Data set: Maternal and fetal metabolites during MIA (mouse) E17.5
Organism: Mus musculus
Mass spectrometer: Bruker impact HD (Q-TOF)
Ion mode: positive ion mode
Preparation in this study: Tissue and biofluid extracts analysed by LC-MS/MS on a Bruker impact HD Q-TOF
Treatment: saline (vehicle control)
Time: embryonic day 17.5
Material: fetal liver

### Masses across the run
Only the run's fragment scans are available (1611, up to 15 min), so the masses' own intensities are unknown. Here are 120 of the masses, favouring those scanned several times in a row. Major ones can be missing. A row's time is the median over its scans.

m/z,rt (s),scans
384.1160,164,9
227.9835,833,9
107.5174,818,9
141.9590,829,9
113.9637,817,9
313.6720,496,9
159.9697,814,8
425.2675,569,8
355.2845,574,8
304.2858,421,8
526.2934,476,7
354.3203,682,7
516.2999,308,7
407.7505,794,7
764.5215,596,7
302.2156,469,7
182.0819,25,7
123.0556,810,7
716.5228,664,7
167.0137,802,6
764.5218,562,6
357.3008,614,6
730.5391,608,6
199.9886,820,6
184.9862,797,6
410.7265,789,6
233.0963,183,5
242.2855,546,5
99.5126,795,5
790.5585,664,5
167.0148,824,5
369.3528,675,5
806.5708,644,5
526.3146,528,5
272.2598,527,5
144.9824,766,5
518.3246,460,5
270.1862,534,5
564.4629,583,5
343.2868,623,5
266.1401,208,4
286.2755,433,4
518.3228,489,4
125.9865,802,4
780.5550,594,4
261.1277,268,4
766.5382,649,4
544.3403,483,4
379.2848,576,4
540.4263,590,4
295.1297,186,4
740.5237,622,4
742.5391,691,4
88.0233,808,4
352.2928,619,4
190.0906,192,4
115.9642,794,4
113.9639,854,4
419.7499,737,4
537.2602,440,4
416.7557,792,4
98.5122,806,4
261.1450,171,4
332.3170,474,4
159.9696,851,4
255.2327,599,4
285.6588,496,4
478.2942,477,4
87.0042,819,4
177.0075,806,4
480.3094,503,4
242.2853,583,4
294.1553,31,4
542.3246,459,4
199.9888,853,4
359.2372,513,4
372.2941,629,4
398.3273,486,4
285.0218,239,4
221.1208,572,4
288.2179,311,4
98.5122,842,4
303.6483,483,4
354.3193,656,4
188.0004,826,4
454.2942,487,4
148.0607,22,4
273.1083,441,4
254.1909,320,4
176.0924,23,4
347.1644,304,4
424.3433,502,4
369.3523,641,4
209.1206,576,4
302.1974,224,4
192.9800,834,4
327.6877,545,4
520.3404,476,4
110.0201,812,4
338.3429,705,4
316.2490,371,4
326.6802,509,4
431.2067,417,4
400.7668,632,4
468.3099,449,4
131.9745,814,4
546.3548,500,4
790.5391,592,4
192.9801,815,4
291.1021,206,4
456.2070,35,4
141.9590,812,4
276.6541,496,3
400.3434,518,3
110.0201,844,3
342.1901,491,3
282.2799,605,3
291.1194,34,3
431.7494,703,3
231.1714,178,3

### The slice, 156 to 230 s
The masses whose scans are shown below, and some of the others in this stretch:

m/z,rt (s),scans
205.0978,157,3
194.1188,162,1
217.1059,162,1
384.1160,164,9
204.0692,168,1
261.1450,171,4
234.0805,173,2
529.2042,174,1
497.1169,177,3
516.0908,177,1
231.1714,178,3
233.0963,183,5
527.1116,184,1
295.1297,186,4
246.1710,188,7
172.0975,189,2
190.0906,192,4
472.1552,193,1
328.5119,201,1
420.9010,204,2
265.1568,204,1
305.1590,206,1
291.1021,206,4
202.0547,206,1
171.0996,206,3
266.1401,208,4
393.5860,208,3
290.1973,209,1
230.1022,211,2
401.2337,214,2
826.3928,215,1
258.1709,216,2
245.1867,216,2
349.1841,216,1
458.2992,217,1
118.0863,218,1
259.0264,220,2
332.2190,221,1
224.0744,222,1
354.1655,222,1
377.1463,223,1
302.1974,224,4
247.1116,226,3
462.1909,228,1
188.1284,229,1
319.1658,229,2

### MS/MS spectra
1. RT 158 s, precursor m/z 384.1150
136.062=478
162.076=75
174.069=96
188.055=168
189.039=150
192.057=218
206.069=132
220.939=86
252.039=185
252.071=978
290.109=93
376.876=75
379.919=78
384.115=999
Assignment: C14H17N5O8, [M+H]+: S-N6-succinyladenosine or an isomer (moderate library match). O=C(O)CC(Nc1ncnc2c1ncn2C1OC(CO)C(O)C1O)C(=O)O

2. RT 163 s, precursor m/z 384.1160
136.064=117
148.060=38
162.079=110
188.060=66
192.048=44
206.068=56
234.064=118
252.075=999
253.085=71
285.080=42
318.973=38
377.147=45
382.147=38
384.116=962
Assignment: Tentative: S-N6-succinyladenosine (C14H17N5O8, [M+H]+), O=C(O)CC(Nc1ncnc2c1ncn2C1OC(CO)C(O)C1O)C(=O)O, or a close isomer.

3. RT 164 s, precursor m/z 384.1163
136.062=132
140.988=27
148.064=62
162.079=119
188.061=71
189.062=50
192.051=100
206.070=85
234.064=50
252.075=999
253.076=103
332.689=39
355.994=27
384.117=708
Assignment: Tentative: S-N6-succinyladenosine (C14H17N5O8, [M+H]+), c1nc(NC(CC(=O)O)C(=O)O)c2ncn(C3OC(CO)C(O)C3O)c2n1, or a close isomer.

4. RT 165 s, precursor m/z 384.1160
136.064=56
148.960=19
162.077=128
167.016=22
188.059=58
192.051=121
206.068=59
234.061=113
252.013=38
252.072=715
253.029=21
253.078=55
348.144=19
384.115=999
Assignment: C14H17N5O8, [M+H]+: S-N6-succinyladenosine or an isomer (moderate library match). O=C(O)CC(Nc1ncnc2c1ncn2C1OC(CO)C(O)C1O)C(=O)O

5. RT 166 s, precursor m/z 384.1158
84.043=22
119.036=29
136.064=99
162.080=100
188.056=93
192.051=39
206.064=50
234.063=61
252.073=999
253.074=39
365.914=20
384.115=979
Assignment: Neutral formula C14H17N5O8 ([M+H]+); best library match S-N6-succinyladenosine, SMILES O=C(O)CC(Nc1ncnc2c1ncn2C1OC(CO)C(O)C1O)C(=O)O.

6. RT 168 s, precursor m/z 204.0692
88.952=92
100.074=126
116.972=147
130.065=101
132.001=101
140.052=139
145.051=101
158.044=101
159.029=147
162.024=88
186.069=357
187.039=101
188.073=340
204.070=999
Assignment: Mass differences fit CH2O2 + H2O to 140.052.

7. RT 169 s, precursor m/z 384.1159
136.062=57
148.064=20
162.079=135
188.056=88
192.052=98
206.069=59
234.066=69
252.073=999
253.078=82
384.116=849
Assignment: [M+H]+ of S-N6-succinyladenosine (C14H17N5O8); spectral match. c1(NC(CC(=O)O)C(=O)O)ncnc2c1ncn2C1OC(CO)C(O)C1O Isomers are not excluded.

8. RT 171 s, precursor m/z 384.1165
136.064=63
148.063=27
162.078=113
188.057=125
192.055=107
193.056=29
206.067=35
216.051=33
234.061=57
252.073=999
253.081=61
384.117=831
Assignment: [M+H]+ of S-N6-succinyladenosine (C14H17N5O8); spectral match. O=C(O)CC(Nc1ncnc2c1ncn2C1OC(CO)C(O)C1O)C(=O)O Stereochemistry is not determined.

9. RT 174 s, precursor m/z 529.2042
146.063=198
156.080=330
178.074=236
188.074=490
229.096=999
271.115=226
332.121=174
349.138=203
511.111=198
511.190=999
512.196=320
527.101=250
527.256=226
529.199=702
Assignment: Likely formula C23H32N2O12 ([M+H]+, ion C23H33N2O12+). This scan alone may not settle the call.

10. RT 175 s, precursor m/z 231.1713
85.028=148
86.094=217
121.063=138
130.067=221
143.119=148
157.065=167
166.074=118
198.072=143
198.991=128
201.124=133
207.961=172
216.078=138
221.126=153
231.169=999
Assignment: Ion formula probably C11H23N2O3+. This scan alone may not settle the call. Some main peaks are unassigned, so the spectrum may be mixed.

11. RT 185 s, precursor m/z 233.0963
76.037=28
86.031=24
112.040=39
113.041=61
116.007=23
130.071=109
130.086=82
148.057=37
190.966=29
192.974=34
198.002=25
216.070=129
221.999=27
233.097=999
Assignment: Ion formula probably C9H17N2O3S+.

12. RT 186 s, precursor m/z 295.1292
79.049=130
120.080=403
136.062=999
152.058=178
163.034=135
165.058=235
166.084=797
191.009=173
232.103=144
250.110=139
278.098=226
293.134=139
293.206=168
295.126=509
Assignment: C14H18N2O5, seen as [M+H]+; assigned to Glutamylphenylalanine, NC(CCC(=O)NC(Cc1ccccc1)C(=O)O)C(=O)O.
Ranked candidates for C14H18N2O5 [M+H]+: Glutamylphenylalanine, NC(CCC(=O)NC(Cc1ccccc1)C(=O)O)C(=O)O: 100%; not listed: 0%

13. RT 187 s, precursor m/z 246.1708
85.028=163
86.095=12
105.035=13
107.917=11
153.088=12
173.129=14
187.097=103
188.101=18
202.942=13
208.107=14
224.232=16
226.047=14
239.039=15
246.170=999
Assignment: The ion is C12H24NO4+.

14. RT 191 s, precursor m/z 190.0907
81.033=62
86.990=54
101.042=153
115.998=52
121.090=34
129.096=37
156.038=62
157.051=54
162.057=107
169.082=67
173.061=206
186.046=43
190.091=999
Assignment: The ion is C8H16NO2S+. This scan alone may not settle the call.

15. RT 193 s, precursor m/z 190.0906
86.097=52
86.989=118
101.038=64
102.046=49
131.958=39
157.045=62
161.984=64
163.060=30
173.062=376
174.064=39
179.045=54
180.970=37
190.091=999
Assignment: Likely formula C8H15NO2S ([M+H]+, ion C8H16NO2S+).

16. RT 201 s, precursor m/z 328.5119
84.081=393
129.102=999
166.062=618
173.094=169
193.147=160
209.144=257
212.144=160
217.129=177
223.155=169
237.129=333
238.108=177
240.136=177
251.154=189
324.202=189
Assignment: By mass alone: 84.081 C5H10N+. Often a marker: 84.081 (lysine or pipecolate immonium); isomers are possible.

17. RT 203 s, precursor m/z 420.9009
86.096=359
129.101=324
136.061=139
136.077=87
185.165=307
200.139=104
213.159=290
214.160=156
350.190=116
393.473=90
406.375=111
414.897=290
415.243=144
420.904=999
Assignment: By mass alone: 86.096 C5H12N+. Often a marker: 86.096 (leucine or isoleucine immonium); isomers are possible.

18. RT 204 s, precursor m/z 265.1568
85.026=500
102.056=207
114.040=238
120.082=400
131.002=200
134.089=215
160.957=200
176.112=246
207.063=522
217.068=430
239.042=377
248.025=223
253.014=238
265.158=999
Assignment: By mass alone: 120.082 C8H10N+, 102.056 C4H8NO2+. Often a marker: 120.082 (phenylalanine immonium); isomers are possible.

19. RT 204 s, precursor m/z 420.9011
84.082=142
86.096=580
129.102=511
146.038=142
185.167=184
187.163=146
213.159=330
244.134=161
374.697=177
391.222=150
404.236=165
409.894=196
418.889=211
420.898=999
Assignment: By mass alone: 86.096 C5H12N+, 84.082 C5H10N+. Often a marker: 86.096 (leucine or isoleucine immonium), 84.082 (lysine or pipecolate immonium); isomers are possible.

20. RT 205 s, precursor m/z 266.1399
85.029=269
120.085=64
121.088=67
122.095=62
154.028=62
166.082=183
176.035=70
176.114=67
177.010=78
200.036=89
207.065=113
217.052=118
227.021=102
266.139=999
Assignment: Ion formula probably C14H20NO4+. This scan alone may not settle the call.

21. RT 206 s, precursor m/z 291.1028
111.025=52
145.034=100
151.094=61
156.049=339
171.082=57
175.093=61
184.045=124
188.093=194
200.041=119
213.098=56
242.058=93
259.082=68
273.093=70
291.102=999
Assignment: Mass differences fit H2O to 273.093, C3H9NO2 to 200.041.

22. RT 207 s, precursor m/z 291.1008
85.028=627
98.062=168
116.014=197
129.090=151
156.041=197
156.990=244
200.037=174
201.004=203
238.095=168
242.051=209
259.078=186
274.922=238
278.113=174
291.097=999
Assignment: Mass differences fit C3H9NO2 to 200.037.

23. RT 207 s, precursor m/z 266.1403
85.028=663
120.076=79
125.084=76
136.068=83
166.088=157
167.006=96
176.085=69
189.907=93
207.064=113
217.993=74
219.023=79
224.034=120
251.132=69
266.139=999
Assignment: Ion formula probably C14H20NO4+. This scan alone may not settle the call.

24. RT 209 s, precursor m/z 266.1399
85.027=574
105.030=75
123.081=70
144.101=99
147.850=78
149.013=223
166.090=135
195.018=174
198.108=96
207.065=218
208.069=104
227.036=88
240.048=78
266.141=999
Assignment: Ion formula probably C14H20NO4+.

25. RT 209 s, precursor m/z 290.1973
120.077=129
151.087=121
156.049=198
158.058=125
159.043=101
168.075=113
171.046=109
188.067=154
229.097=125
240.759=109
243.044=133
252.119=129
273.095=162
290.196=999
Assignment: Ion formula probably C14H28NO5+. The call may need more than this one scan.

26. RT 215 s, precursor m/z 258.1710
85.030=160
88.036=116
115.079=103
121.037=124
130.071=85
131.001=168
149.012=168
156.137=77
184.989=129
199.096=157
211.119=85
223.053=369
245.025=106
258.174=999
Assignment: Mass differences fit C3H9N to 199.096. By mass alone: 85.030 C4H5O2+.

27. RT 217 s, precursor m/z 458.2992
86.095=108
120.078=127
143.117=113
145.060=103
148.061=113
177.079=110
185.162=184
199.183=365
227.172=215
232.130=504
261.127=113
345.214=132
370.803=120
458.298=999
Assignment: By mass alone: 145.060 C5H9N2O3+, 86.095 C5H12N+. Often a marker: 86.095 (leucine or isoleucine immonium); isomers are possible.

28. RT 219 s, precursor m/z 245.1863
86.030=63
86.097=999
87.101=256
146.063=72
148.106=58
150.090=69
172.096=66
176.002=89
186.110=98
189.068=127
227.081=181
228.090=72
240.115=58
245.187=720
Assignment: Likely formula C12H24N2O3 ([M+H]+, ion C12H25N2O3+).
Ranked candidates for C12H24N2O3 [M+H]+: Leucylleucine, CC(C)CC(N)C(=O)NC(CC(C)C)C(=O)O: 21%; H-Leu-Ile-OH, CCC(C)C(NC(=O)C(N)CC(C)C)C(=O)O: 3%; not listed: 76%

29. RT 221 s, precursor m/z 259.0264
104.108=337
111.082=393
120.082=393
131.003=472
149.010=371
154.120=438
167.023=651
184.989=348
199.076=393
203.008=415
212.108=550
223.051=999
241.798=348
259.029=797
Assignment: Mass differences fit HCl to 223.051.

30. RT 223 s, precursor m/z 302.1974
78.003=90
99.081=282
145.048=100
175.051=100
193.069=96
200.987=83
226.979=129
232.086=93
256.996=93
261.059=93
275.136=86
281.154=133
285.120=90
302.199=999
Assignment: The ion is C15H28NO5+. This scan alone may not settle the call.

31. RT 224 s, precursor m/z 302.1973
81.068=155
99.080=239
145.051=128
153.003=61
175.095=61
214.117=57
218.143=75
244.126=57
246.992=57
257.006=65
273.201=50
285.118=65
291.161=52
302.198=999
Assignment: The ion is C15H28NO5+. This scan alone may not settle the call.

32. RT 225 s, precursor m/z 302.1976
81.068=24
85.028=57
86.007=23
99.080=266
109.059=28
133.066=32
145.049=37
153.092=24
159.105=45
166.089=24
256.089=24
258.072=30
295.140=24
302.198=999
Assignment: Ion formula probably C15H28NO5+. This scan alone may not settle the call.

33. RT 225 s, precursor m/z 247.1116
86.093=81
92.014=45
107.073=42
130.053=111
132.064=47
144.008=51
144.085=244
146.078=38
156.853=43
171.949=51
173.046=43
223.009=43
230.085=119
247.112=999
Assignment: Likely formula C10H18N2O3S ([M+H]+, ion C10H19N2O3S+). This scan alone may not settle the call.

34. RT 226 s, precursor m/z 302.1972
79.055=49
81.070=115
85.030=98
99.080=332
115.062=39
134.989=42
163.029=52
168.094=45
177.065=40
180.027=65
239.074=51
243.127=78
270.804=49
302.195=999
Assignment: Ion formula probably C15H28NO5+. This scan alone may not settle the call.

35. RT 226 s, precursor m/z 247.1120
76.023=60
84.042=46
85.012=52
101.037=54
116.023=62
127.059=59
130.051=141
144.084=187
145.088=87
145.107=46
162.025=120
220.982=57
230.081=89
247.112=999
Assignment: Ion formula probably C10H19N2O3S+. This scan alone may not settle the call.

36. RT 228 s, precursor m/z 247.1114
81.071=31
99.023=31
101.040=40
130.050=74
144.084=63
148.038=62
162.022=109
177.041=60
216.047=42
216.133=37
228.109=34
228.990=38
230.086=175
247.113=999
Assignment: Likely formula C10H18N2O3S ([M+H]+, ion C10H19N2O3S+). This scan alone may not settle the call.

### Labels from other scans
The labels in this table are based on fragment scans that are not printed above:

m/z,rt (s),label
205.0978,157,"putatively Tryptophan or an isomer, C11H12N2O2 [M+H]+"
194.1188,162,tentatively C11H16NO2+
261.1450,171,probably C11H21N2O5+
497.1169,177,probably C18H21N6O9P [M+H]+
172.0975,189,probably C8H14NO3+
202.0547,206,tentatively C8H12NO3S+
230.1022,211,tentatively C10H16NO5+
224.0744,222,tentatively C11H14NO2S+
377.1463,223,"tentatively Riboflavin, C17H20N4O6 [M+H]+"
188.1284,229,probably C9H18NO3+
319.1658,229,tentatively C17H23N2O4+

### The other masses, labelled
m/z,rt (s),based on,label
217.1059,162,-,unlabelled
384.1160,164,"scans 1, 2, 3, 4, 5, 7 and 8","putatively S-N6-succinyladenosine, C14H17N5O8 [M+H]+"
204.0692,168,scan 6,unlabelled
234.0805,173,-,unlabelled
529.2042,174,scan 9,probably C23H32N2O12 [M+H]+
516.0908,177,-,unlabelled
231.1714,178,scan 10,tentatively C11H23N2O3+ (the spectrum may be mixed)
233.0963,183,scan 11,tentatively C9H17N2O3S+
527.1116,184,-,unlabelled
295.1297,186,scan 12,"Glutamylphenylalanine, C14H18N2O5 [M+H]+"
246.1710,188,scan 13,C12H24NO4+
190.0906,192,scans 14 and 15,probably C8H15NO2S [M+H]+
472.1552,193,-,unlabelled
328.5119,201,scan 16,unlabelled
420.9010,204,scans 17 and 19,unlabelled
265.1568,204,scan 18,unlabelled
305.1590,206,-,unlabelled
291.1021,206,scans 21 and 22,unlabelled
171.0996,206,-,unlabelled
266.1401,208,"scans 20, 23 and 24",tentatively C14H20NO4+
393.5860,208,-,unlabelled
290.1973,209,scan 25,tentatively C14H28NO5+
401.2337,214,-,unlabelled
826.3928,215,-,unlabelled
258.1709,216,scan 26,unlabelled
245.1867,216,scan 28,probably C12H24N2O3 [M+H]+
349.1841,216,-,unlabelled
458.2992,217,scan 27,unlabelled
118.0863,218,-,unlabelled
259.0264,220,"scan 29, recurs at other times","unlabelled (perhaps background, or a peak's tail)"
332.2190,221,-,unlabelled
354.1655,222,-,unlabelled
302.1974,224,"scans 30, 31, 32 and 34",probably C15H28NO5+
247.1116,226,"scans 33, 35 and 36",probably C10H18N2O3S [M+H]+
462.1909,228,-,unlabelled